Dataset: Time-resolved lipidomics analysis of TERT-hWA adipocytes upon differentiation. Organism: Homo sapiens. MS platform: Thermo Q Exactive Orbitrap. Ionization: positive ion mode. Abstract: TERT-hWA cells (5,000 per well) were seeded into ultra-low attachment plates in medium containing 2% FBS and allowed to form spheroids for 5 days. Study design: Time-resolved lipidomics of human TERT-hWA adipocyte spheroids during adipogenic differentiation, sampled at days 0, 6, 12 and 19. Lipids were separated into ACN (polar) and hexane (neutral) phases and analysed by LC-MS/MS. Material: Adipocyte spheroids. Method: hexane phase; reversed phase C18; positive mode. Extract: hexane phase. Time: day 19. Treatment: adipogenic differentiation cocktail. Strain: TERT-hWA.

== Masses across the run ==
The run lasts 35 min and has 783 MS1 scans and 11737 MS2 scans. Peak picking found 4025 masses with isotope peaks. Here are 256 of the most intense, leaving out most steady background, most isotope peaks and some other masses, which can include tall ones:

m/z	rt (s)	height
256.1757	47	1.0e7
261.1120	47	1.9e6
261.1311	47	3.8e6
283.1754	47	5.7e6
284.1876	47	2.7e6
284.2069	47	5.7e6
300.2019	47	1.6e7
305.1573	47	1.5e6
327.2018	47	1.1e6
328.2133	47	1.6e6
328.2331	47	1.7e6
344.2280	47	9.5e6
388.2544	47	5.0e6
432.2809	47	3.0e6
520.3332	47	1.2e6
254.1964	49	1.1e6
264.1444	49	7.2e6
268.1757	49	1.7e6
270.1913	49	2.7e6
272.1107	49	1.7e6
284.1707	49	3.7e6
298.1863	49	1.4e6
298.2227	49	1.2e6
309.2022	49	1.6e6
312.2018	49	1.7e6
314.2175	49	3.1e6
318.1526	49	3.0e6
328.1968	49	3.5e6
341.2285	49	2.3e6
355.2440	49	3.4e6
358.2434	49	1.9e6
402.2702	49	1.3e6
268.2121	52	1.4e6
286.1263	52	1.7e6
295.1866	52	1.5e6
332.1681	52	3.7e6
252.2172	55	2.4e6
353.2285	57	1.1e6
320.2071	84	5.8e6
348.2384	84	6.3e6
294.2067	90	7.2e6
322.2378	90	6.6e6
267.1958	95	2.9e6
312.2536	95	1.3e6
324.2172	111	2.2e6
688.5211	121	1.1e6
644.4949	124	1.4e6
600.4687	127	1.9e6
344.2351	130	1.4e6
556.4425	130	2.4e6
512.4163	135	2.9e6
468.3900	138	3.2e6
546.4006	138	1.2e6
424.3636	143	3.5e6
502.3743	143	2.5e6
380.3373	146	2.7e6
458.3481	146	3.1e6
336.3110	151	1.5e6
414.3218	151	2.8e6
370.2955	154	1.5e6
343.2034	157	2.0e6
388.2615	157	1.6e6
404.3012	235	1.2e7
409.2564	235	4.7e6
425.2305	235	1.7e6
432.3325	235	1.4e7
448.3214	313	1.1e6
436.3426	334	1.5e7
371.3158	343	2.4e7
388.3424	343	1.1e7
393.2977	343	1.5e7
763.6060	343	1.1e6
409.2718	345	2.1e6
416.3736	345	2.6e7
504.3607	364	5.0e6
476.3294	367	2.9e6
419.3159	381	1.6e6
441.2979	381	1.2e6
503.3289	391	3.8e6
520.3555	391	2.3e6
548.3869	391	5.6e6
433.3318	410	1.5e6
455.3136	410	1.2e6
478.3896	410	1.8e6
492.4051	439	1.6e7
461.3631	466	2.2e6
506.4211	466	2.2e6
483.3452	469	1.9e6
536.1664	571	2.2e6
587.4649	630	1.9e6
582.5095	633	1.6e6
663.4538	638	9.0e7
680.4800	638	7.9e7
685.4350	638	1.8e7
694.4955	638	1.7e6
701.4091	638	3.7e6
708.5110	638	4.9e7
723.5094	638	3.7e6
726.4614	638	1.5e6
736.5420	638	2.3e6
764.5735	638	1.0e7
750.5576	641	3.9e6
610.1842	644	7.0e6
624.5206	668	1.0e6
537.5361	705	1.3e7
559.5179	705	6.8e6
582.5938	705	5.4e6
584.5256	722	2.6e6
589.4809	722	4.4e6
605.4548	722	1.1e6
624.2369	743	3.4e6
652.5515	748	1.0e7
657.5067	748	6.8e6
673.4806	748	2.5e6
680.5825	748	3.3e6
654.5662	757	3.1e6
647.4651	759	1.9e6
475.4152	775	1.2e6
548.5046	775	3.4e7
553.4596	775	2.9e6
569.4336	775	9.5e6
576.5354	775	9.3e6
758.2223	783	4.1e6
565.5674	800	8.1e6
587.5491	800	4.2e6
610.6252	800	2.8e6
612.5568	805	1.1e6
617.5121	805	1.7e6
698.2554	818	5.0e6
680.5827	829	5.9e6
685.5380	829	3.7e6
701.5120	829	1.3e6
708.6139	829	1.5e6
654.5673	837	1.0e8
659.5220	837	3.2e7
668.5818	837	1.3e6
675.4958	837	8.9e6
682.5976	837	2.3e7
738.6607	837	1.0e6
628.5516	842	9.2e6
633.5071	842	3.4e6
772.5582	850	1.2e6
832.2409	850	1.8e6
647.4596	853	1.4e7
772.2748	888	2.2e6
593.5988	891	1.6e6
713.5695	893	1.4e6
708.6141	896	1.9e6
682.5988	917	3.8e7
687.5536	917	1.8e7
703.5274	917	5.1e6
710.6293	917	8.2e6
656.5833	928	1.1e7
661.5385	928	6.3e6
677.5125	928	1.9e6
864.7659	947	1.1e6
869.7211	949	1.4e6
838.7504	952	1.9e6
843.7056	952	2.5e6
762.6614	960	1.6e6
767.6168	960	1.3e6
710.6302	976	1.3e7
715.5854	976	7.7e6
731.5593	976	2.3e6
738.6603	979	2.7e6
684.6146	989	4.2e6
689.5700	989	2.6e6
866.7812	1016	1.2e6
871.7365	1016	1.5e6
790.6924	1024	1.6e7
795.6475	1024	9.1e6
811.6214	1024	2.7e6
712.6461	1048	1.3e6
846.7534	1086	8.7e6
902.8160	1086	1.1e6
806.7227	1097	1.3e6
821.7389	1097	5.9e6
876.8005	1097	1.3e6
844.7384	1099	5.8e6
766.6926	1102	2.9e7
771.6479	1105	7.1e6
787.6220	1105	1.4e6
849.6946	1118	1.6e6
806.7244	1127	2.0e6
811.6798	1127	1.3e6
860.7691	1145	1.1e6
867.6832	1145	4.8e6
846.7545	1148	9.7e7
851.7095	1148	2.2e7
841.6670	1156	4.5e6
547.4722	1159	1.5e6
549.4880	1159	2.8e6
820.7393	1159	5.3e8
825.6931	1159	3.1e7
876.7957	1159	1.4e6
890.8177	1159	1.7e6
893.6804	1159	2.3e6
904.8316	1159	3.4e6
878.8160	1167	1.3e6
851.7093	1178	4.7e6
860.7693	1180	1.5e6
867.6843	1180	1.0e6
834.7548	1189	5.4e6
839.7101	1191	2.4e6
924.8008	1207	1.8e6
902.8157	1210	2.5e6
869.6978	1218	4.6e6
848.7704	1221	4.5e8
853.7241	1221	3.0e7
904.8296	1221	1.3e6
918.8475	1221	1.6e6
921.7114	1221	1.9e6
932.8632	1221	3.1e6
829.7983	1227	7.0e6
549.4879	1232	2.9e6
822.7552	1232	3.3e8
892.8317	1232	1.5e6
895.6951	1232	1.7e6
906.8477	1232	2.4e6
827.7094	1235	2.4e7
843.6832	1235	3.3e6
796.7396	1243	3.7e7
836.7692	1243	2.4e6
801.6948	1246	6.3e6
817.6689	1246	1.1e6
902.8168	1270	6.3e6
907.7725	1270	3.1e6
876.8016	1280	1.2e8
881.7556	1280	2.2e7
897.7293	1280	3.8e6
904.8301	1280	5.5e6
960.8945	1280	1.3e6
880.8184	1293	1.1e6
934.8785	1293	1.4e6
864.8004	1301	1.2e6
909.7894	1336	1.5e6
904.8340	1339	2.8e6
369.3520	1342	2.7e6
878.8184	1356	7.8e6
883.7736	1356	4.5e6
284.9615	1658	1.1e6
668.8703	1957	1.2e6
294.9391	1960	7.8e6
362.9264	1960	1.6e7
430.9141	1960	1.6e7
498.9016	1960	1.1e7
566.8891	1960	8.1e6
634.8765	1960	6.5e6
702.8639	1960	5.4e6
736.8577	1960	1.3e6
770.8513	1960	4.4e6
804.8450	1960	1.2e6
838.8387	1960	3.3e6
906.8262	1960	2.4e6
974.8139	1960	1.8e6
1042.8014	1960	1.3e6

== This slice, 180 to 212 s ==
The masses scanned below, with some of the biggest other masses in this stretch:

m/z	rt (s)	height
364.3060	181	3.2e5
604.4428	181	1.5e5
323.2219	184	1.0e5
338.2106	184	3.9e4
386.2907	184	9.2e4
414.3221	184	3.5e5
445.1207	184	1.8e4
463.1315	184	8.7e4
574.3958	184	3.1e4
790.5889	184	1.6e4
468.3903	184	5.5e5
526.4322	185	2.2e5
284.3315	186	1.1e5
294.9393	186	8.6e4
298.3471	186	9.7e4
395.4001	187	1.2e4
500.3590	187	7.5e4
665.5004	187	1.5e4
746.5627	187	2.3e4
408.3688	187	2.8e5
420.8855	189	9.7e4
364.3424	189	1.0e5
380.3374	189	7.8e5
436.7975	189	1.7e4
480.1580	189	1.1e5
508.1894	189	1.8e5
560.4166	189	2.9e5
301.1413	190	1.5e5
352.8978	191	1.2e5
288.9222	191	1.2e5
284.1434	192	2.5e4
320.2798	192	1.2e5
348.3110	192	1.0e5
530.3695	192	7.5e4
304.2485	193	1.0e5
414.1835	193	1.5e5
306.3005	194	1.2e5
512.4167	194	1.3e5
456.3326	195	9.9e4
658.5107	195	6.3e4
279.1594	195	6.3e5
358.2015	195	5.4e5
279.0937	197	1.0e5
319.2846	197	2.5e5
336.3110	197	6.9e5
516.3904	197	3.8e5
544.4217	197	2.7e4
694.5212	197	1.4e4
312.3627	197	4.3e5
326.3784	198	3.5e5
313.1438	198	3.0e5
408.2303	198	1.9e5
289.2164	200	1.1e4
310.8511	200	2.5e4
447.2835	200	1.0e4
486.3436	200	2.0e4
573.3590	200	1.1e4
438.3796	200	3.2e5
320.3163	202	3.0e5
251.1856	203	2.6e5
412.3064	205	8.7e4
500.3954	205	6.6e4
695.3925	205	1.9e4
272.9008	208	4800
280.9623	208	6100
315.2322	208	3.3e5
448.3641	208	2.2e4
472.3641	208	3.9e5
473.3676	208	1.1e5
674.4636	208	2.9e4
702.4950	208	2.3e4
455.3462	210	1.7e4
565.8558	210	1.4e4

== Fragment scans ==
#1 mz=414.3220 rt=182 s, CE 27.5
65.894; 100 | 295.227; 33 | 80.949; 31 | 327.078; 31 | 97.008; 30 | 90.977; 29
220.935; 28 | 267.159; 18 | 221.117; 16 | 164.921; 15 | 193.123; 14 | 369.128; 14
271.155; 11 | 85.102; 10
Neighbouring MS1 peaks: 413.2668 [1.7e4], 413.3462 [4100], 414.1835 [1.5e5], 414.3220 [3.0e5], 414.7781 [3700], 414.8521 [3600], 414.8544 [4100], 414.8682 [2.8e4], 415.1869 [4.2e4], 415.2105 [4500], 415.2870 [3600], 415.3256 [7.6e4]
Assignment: Composition C23H44NO5+; not identified further. This scan alone may not settle the call. Some main peaks are unassigned, so the spectrum may be mixed.

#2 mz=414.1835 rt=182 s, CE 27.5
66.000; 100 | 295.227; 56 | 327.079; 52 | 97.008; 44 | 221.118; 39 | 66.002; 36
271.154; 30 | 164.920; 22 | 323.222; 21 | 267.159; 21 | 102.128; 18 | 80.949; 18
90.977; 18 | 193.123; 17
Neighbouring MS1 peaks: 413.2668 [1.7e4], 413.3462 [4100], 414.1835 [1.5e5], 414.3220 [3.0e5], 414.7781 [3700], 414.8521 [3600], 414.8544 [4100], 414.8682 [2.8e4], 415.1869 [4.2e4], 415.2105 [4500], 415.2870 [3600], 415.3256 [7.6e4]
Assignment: By mass alone: 102.128 C6H16N+. The spectrum may be mixed.

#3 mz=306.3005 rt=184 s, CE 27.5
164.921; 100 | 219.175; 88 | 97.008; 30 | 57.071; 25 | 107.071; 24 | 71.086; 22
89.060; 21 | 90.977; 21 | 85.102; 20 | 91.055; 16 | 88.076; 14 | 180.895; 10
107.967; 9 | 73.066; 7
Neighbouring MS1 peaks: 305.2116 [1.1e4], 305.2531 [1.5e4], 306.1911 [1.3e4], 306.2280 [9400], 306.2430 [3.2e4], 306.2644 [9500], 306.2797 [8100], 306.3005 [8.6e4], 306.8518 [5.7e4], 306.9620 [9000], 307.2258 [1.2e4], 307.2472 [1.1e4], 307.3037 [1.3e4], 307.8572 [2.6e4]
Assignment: Peaks explained: 107.071 C4H11O3+, 57.071 C4H9+. Likely formula C17H36O3 ([M+NH4]+, ion C17H40NO3+). Some main peaks are unassigned, so the spectrum may be mixed.

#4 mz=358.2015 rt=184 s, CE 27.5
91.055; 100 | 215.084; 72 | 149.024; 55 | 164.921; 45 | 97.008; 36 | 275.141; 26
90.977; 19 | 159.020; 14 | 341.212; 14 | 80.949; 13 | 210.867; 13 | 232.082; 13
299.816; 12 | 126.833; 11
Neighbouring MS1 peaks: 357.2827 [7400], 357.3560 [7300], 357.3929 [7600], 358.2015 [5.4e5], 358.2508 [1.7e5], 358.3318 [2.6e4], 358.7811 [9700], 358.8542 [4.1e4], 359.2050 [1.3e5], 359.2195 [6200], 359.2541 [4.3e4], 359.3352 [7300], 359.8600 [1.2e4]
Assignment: Tentative composition C21H28NO4+. The call may need more than this one scan. Some main peaks are unassigned, so the spectrum may be mixed.

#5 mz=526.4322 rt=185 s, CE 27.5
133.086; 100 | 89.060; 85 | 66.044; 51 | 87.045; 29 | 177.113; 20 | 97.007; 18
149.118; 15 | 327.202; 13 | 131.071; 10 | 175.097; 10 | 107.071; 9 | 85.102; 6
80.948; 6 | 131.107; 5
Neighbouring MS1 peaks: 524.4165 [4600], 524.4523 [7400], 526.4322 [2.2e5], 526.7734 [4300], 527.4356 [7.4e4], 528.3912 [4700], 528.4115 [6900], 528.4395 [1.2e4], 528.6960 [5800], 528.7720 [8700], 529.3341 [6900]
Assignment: Fragment formulas: 327.202 C14H31O8+, 149.118 C7H17O3+, 87.045 C4H7O2+. Likely formula C27H56O8 ([M+NH4]+, ion C27H60NO8+). Likely class: Organooxygen compounds.
Candidates for C27H56O8 [M+NH4]+, with the chance of each:
CCCCCCCCCCCCCOCCOCCOCCOCCOCCOCCOCCO (0.26)
CC(C)CCCCCCCCCCOCCOCCOCCOCCOCCOCCOCCO (0.07)
CCCCCCCCCCCC(C)OCCOCCOCCOCCOCCOCCOCCO (in silico) (0.04)
something else (0.63)

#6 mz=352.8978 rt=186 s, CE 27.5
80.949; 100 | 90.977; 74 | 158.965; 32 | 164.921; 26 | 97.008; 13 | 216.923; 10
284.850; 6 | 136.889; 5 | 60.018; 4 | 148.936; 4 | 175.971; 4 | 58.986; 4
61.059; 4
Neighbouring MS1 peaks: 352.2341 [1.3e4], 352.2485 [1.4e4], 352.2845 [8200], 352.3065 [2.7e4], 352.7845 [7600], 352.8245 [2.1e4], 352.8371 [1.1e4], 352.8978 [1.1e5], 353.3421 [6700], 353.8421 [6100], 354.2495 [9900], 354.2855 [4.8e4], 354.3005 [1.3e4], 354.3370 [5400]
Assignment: Reads as inorganic or metal-containing ion.

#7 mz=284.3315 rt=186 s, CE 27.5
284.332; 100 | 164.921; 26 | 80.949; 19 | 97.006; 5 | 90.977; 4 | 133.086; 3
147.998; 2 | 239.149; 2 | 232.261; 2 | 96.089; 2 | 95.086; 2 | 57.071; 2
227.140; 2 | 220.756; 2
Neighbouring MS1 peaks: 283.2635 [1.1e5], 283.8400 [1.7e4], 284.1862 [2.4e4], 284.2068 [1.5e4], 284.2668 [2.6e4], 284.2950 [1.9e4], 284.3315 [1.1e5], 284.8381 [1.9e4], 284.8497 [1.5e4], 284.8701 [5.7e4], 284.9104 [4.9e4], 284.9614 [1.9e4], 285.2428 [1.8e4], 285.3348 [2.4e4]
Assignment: By mass alone: 57.071 C4H9+. The spectrum may be mixed.

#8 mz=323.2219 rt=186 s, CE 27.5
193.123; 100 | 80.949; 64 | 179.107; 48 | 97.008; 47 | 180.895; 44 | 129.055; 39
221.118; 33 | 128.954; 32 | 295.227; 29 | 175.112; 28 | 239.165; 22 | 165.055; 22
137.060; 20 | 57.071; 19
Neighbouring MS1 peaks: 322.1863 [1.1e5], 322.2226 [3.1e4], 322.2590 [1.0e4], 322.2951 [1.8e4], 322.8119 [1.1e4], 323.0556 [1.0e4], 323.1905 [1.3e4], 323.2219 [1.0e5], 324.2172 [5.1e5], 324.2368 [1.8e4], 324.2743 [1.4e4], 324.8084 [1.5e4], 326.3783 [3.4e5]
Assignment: Precursor loses CO to 295.227. By mass alone: 129.055 C6H9O3+.

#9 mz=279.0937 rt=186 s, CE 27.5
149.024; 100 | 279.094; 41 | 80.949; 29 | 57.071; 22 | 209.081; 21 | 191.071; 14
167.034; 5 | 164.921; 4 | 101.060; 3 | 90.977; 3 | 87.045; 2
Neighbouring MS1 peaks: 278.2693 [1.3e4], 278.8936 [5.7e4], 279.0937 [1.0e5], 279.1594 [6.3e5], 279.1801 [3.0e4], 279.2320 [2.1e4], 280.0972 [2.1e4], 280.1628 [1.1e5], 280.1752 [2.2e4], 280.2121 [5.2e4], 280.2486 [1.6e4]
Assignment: Tentative composition C18H16OP+. Some main peaks are unassigned, so the spectrum may be mixed. The spectrum may be mixed.

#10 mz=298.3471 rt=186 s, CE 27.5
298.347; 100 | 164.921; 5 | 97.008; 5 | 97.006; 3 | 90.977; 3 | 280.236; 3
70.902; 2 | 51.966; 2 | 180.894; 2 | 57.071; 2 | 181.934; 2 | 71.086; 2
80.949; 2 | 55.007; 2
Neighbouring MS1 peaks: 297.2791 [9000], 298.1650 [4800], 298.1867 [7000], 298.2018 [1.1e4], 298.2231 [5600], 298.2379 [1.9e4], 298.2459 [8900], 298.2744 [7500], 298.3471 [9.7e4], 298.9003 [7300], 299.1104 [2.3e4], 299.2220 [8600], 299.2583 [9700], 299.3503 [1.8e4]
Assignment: Tentative composition C20H44N+. This scan alone may not settle the call.

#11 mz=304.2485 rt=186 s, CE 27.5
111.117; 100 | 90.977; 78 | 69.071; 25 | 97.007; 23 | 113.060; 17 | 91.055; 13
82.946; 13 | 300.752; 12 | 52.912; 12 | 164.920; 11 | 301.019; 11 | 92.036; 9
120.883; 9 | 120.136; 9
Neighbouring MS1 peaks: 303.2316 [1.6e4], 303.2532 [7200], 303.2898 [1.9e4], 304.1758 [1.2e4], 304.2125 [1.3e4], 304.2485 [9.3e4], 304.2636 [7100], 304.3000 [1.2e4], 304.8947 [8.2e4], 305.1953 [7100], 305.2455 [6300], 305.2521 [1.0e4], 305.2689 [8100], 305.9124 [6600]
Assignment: Composition C16H34NO4+; not identified further. This scan alone may not settle the call.

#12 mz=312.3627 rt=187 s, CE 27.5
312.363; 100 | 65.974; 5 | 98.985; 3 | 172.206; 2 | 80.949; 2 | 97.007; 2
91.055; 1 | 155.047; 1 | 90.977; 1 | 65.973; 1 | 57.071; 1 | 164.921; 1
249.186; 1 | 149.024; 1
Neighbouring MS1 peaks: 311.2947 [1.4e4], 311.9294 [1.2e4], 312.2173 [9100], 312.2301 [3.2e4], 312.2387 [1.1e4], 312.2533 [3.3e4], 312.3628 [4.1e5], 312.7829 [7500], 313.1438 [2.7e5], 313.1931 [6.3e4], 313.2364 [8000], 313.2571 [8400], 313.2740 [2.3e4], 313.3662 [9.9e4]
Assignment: By mass alone: 91.055 C7H7+. Possible markers: 91.055 (benzyl or tropylium).

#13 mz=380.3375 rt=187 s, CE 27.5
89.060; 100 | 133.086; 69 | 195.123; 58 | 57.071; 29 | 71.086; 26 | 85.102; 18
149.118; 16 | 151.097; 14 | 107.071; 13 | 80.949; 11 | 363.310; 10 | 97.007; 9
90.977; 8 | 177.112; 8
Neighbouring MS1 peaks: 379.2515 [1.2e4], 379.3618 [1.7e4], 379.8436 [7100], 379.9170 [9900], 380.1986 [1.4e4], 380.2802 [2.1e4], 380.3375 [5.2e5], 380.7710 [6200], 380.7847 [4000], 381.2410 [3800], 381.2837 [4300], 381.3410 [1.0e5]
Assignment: Peaks explained: 195.123 C8H19O5+, 57.071 C4H9+. Tentatively 3,6,9,12-Tetraoxatetracosan-1-ol, CCCCCCCCCCCCOCCOCCOCCOCCO or a related isomer (C20H42O5, [M+NH4]+). Likely class: Organooxygen compounds.

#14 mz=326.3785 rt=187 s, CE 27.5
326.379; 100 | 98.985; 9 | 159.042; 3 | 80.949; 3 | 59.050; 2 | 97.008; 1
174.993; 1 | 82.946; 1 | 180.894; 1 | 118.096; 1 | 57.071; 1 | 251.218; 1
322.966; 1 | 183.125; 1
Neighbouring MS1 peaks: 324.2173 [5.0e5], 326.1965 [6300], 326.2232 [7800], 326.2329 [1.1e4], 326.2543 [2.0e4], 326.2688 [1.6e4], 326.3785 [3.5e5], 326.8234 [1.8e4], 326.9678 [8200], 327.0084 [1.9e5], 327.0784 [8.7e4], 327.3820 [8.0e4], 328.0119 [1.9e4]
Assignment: Tentative composition C22H48N+. The call may need more than this one scan.

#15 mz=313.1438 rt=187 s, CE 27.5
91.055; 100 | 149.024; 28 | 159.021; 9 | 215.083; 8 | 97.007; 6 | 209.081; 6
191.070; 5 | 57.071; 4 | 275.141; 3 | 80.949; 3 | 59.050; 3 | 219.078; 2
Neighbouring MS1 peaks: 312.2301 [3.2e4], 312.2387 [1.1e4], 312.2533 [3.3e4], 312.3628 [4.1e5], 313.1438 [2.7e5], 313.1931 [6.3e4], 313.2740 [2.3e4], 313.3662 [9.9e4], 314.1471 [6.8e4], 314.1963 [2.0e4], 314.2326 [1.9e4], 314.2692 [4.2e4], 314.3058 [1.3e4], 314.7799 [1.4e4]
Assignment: Likely Benzyl butyl phthalate, CCCCOC(=O)c1ccccc1C(=O)OCc1ccccc1 or a close isomer (C19H20O4, [M+H]+). Likely class: Benzene and substituted derivatives.

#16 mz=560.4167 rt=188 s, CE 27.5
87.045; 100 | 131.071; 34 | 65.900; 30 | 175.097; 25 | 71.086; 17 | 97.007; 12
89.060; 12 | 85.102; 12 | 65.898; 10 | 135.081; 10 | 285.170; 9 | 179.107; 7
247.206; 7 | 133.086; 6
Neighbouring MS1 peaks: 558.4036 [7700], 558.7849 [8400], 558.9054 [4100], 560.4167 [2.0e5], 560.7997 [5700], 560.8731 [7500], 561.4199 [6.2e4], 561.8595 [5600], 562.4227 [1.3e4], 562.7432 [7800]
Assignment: Fragments: 175.097 C8H15O4+, 131.071 C6H11O3+, 87.045 C4H7O2+, 71.086 C5H11+. Tentative composition C30H58NO8+.

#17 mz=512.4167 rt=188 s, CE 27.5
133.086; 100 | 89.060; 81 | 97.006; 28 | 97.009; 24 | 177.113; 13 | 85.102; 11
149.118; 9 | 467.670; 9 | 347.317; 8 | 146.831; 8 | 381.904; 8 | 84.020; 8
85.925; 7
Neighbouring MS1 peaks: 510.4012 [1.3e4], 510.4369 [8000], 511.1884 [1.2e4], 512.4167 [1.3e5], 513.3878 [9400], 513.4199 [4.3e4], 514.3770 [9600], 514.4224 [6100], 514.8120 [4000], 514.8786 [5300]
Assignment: Assigned product ions: 177.113 C8H17O4+, 133.086 C6H13O3+, 89.060 C4H9O2+, 85.102 C6H13+. Likely formula C26H54O8 ([M+NH4]+, ion C26H58NO8+).
Candidates for C26H54O8 [M+NH4]+, with the chance of each:
Dodecylheptaglycol, CCCCCCCCCCCCOCCOCCOCCOCCOCCOCCOCCO (0.39)
CCCCCCOCCOCCOCCOCCOCCOCCOCCOCCCCCC (0.10)
CCCCCCCOCCOCCOCCOCCOCCOCCOCCOCCCCC (0.06)
something else (0.45)

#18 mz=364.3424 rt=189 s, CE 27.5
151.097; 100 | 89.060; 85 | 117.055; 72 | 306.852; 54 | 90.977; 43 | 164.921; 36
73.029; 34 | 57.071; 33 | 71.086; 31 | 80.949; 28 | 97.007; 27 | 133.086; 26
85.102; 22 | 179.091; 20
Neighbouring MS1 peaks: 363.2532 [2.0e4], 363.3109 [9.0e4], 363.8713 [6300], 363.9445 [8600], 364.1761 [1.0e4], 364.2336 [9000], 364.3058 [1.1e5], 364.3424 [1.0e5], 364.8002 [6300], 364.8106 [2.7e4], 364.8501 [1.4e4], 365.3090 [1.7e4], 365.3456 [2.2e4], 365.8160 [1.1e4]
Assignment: Tentative composition C20H46NO4+. This scan alone may not settle the call. The spectrum may be mixed.
Candidates for C20H42O4 [M+NH4]+, with the chance of each:
2-[2-(2-tetradecoxyethoxy)ethoxy]ethanol, CCCCCCCCCCCCCCOCCOCCOCCO (0.28)
something else (0.72)

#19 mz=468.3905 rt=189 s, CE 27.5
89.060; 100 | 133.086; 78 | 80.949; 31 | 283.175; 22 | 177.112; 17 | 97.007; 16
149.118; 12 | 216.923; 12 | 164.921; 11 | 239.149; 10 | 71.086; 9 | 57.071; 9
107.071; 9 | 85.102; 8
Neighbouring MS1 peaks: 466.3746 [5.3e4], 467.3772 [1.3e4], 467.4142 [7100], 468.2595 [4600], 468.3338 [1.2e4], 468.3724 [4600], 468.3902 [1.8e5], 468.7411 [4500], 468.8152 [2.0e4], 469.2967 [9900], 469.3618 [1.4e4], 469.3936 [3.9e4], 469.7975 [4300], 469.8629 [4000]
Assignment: Fragment formulas: 239.149 C10H23O6+, 149.118 C7H17O3+, 71.086 C5H11+, 57.071 C4H9+. Likely formula C24H50O7 ([M+NH4]+, ion C24H54NO7+). Likely class: Organooxygen compounds.
Candidates for C24H50O7 [M+NH4]+, with the chance of each:
Hexaethylene glycol monododecyl ether, CCCCCCCCCCCCOCCOCCOCCOCCOCCOCCO (0.19)
something else (0.81)

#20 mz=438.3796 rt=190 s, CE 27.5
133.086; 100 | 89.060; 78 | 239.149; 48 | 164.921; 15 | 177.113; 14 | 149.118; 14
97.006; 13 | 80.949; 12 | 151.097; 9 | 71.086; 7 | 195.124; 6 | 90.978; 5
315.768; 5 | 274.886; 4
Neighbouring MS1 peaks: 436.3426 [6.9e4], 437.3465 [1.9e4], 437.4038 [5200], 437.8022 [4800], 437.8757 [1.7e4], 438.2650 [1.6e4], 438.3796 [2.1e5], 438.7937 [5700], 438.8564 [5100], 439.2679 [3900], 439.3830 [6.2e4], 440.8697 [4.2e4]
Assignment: Assigned product ions: 239.149 C10H23O6+, 195.124 C8H19O5+, 151.097 C6H15O4+, 149.118 C7H17O3+, 71.086 C5H11+. Likely formula C23H48O6 ([M+NH4]+, ion C23H52NO6+). Likely class: Organooxygen compounds.
Candidates for C23H48O6 [M+NH4]+, with the chance of each:
2-[2-[2-[2-(2-tridecoxyethoxy)ethoxy]ethoxy]ethoxy]ethanol, CCCCCCCCCCCCCOCCOCCOCCOCCOCCO (0.15)
CCCCCCCCCCCC(C)OCCOCCOCCOCCOCCO (in silico) (0.08)
something else (0.77)

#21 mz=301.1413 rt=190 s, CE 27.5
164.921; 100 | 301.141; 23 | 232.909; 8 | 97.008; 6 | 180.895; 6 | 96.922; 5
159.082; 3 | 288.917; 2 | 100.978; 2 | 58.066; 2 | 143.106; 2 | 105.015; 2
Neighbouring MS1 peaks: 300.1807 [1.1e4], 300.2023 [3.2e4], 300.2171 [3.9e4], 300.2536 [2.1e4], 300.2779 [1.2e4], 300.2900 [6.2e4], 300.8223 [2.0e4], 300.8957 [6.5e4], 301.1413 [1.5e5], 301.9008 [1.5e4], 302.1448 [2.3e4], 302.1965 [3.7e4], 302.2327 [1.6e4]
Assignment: Composition C16H22NaO4+; not identified further. This ion alone may not settle the call. Some main peaks are unassigned, so the spectrum may be mixed.

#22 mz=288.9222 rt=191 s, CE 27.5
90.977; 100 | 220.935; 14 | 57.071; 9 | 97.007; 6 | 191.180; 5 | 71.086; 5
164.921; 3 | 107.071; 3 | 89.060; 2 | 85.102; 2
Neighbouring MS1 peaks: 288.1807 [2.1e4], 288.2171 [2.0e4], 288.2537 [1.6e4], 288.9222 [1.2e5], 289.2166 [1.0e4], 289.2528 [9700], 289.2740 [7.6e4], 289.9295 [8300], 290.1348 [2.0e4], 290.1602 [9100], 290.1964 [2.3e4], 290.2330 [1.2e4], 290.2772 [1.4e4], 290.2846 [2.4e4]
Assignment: Reads as inorganic or metal-containing ion. This scan alone may not settle the call. The spectrum may be mixed.

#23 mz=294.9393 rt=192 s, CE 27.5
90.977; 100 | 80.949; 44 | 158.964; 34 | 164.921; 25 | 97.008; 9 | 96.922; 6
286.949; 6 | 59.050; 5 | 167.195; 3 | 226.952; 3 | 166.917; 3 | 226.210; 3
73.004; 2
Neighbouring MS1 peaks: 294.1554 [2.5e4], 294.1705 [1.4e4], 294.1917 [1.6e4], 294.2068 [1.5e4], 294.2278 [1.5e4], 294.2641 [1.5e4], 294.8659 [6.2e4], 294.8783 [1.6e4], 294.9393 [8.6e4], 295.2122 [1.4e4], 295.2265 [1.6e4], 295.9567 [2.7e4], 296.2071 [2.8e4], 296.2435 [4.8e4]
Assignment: Reads as salt cluster ion. The spectrum may be mixed.

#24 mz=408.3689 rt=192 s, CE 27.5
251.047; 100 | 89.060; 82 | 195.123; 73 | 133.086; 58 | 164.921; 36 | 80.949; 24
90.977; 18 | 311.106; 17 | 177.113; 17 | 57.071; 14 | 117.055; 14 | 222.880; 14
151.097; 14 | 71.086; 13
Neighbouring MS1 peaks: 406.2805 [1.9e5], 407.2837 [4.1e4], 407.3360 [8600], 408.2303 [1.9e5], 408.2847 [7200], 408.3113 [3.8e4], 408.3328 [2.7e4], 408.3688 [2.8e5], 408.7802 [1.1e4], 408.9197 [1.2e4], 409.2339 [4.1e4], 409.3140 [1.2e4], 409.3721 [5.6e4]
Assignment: Fragments: 195.123 C8H19O5+, 151.097 C6H15O4+, 117.055 C5H9O3+, 71.086 C5H11+, 57.071 C4H9+. Tentative composition C22H50NO5+. The spectrum may be mixed.
Candidates for C22H46O5 [M+NH4]+, with the chance of each:
2-[2-[2-(2-tetradecoxyethoxy)ethoxy]ethoxy]ethanol, CCCCCCCCCCCCCCOCCOCCOCCOCCO (0.39)
CCCCCCCCCCCCC(C)OCCOCCOCCOCCO (in silico) (0.03)
something else (0.58)

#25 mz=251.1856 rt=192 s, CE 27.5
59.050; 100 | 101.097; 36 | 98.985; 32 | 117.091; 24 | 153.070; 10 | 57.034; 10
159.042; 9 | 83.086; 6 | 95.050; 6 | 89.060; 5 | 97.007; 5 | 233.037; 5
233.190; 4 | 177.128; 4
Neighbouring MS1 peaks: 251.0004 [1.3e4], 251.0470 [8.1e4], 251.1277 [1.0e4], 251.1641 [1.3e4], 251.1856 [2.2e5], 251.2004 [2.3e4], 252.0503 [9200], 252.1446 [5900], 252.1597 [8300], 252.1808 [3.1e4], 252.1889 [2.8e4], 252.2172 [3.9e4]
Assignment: Peaks explained: 117.091 C6H13O2+, 101.097 C6H13O+, 59.050 C3H7O+. Likely formula C12H26O5 ([M+H]+, ion C12H27O5+). Likely class: Organooxygen compounds.
Candidates for C12H26O5 [M+H]+, with the chance of each:
Tetrapropylene glycol, CC(O)COC(C)COC(C)COC(C)CO (0.31)
1-[2-[2-(2-hydroxypropoxy)propoxy]propoxy]propan-2-ol, CC(O)COCC(C)OCC(C)OCC(C)O (0.06)
3-[3-[3-(3-hydroxypropoxy)propoxy]propoxy]propan-1-ol, OCCCOCCCOCCCOCCCO (0.05)
CC(O)COC(C)COCC(C)OCC(C)O (0.03)
something else (0.55)

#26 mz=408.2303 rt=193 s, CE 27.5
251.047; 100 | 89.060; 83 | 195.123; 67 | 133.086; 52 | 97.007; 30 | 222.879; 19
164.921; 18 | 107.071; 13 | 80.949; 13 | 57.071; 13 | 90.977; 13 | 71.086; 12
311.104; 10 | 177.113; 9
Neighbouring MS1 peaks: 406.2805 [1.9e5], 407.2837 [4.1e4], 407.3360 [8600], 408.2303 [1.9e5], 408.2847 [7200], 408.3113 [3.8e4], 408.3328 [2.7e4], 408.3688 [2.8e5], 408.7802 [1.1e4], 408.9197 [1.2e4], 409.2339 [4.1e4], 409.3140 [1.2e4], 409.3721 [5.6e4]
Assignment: By mass alone: 133.086 C6H13O3+, 107.071 C4H11O3+, 89.060 C4H9O2+, 71.086 C5H11+. Possible markers: 133.086 (polyethylene glycol unit), 89.060 (polyethylene glycol unit). The spectrum may be mixed.

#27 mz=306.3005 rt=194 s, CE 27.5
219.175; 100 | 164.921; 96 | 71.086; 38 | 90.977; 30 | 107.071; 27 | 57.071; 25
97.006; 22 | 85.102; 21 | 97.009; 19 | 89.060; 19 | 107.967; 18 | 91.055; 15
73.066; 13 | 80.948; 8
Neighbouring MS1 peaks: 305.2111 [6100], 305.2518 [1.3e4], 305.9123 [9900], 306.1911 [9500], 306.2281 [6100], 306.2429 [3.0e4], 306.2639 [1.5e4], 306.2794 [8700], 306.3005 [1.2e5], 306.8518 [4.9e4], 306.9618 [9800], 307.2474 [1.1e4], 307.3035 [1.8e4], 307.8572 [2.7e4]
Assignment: Peaks explained: 107.071 C4H11O3+, 71.086 C5H11+, 57.071 C4H9+. Likely formula C17H36O3 ([M+NH4]+, ion C17H40NO3+). Some main peaks are unassigned, so the spectrum may be mixed.

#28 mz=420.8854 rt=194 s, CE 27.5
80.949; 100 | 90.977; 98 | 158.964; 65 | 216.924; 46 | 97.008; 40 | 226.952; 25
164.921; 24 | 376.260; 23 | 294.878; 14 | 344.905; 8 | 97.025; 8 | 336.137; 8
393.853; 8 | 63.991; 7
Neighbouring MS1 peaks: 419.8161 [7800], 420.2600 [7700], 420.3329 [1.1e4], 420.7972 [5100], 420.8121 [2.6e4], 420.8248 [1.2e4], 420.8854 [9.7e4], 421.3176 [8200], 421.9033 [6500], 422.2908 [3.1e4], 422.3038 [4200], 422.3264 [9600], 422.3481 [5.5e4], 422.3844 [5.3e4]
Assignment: Reads as inorganic or metal-containing ion.

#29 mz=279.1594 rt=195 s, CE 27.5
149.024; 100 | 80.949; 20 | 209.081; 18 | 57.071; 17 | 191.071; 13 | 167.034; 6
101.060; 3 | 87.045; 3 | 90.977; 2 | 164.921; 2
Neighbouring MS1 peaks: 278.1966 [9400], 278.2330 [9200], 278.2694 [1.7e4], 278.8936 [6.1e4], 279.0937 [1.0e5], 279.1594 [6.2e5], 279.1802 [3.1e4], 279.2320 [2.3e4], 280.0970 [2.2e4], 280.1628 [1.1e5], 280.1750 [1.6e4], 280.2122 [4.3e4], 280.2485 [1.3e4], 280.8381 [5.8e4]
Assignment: Assigned product ions: 209.081 C11H13O4+, 149.024 C8H5O3+. Likely formula C16H22O4 ([M+H]+, ion C16H23O4+). Likely class: Benzene and substituted derivatives.
Candidates for C16H22O4 [M+H]+, with the chance of each:
2-O-pentan-2-yl 1-O-propyl benzene-1,2-dicarboxylate, CCCOC(=O)c1ccccc1C(=O)OC(C)CCC (0.06)
Dibutyl phthalate, CCCCOC(=O)c1ccccc1C(=O)OCCCC (0.04)
Diisobutyl phthalate, CC(C)COC(=O)c1ccccc1C(=O)OCC(C)C (0.03)
something else (0.87)

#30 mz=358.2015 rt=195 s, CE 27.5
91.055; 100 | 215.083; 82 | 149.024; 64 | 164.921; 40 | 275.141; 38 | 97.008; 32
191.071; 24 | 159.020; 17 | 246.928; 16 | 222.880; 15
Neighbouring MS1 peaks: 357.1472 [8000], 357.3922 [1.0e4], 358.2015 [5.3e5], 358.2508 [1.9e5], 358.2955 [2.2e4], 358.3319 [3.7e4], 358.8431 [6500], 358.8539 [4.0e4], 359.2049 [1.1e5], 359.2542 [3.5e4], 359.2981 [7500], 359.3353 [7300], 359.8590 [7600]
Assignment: Tentative composition C21H28NO4+. The call may need more than this one scan.

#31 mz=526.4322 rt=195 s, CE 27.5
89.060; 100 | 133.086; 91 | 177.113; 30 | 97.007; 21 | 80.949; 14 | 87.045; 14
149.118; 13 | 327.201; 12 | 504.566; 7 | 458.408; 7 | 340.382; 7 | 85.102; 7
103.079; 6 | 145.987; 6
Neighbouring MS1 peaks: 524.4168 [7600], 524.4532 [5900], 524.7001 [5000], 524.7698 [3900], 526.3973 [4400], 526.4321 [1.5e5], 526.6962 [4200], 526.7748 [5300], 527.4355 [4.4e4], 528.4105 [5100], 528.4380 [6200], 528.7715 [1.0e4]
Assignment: Likely formula C27H56O8 ([M+NH4]+, ion C27H60NO8+). Likely class: Organooxygen compounds.
Candidates for C27H56O8 [M+NH4]+, with the chance of each:
CCCCCCCCCCCCCOCCOCCOCCOCCOCCOCCOCCO (0.27)
CC(C)CCCCCCCCCCOCCOCCOCCOCCOCCOCCOCCO (0.07)
CCCCCCCCCCCC(C)OCCOCCOCCOCCOCCOCCOCCO (in silico) (0.04)
something else (0.62)

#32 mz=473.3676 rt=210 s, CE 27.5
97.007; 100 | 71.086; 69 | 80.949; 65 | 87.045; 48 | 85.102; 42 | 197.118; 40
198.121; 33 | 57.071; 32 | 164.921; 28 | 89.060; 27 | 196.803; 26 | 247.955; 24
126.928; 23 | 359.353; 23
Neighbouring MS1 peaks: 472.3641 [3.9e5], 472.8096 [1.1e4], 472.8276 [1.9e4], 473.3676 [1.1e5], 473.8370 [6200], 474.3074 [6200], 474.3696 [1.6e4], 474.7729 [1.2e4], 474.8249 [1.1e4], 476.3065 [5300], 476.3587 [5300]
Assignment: By mass alone: 89.060 C4H9O2+, 87.045 C4H7O2+, 85.102 C6H13+, 71.086 C5H11+. Possible markers: 89.060 (polyethylene glycol unit).

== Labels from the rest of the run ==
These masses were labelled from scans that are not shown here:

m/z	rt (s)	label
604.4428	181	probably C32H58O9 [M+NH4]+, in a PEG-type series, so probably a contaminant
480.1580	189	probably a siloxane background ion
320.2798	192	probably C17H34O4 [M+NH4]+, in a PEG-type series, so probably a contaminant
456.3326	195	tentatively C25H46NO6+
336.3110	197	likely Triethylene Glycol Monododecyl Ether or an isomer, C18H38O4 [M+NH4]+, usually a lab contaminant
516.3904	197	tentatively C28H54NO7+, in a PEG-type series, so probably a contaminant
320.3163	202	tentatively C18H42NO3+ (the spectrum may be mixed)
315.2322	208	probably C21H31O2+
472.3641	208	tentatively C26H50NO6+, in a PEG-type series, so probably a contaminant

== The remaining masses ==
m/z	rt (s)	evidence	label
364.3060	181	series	likely an ethoxylated polymer, one of a series 44.026 Da apart in neutral mass
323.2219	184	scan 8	no label
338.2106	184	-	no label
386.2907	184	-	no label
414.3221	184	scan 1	probably C23H44NO5+ (the spectrum may be mixed), in a PEG-type series, so probably a contaminant
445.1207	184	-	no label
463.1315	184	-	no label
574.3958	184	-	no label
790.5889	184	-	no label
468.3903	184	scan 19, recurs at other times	probably C24H50O7 [M+NH4]+ (perhaps background, or a peak's tail)
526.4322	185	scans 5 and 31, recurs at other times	probably C27H56O8 [M+NH4]+ (perhaps background, or a peak's tail)
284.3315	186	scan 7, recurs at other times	no label (perhaps background, or a peak's tail)
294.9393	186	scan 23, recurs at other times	probably a salt cluster ion (perhaps background, or a peak's tail)
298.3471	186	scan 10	tentatively C20H44N+
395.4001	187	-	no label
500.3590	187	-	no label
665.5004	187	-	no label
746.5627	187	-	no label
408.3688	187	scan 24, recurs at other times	tentatively C22H50NO5+ (the spectrum may be mixed) (perhaps background, or a peak's tail)
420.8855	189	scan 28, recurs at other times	probably an inorganic or metal-containing ion (perhaps background, or a peak's tail)
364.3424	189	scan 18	tentatively C20H46NO4+ (the spectrum may be mixed)
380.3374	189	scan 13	tentatively 3,6,9,12-Tetraoxatetracosan-1-ol or an isomer, C20H42O5 [M+NH4]+, usually a lab contaminant
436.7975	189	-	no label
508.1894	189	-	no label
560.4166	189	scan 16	tentatively C30H58NO8+, in a PEG-type series, so probably a contaminant
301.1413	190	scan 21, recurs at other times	probably C16H22NaO4+ (the spectrum may be mixed) (perhaps background, or a peak's tail)
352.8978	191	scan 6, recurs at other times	probably an inorganic or metal-containing ion (perhaps background, or a peak's tail)
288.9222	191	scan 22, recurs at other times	probably an inorganic or metal-containing ion (perhaps background, or a peak's tail)
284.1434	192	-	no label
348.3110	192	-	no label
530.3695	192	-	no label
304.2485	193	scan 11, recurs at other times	probably C16H34NO4+ (perhaps background, or a peak's tail)
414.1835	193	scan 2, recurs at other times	no label (perhaps background, or a peak's tail)
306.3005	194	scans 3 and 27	probably C17H36O3 [M+NH4]+ (the spectrum may be mixed)
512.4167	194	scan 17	probably C26H54O8 [M+NH4]+
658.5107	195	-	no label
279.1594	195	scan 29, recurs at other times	probably C16H22O4 [M+H]+ (perhaps background, or a peak's tail)
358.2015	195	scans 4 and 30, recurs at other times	tentatively C21H28NO4+ (the spectrum may be mixed) (perhaps background, or a peak's tail)
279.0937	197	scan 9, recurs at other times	tentatively C18H16OP+ (the spectrum may be mixed) (perhaps background, or a peak's tail)
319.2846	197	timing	probably [M+H]+ of the molecule that gives 336.3110 (likely Triethylene Glycol Monododecyl Ether or an isomer), usually a lab contaminant
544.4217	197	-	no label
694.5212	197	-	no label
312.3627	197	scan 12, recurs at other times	no label (perhaps background, or a peak's tail)
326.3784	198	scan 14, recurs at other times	tentatively C22H48N+ (perhaps background, or a peak's tail)
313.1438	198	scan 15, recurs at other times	likely Benzyl butyl phthalate or an isomer, C19H20O4 [M+H]+, usually a lab contaminant (perhaps background, or a peak's tail)
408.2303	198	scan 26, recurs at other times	no label (perhaps background, or a peak's tail)
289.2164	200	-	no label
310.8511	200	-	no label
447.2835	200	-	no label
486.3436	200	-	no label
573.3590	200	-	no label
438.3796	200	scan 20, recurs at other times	probably C23H48O6 [M+NH4]+ (perhaps background, or a peak's tail)
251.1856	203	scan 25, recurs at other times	probably C12H26O5 [M+H]+ (perhaps background, or a peak's tail)
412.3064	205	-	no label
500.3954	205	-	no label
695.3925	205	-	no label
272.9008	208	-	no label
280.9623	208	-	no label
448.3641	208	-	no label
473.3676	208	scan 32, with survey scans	probably an isotope peak of 472.3641
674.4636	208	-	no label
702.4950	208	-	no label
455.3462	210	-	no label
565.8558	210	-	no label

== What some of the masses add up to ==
- At 197 s, 2 masses probably come from one molecule, likely Triethylene Glycol Monododecyl Ether or an isomer (C18H38O4), usually a lab contaminant: 336.3110 [M+NH4]+ and 319.2846 [M+H]+.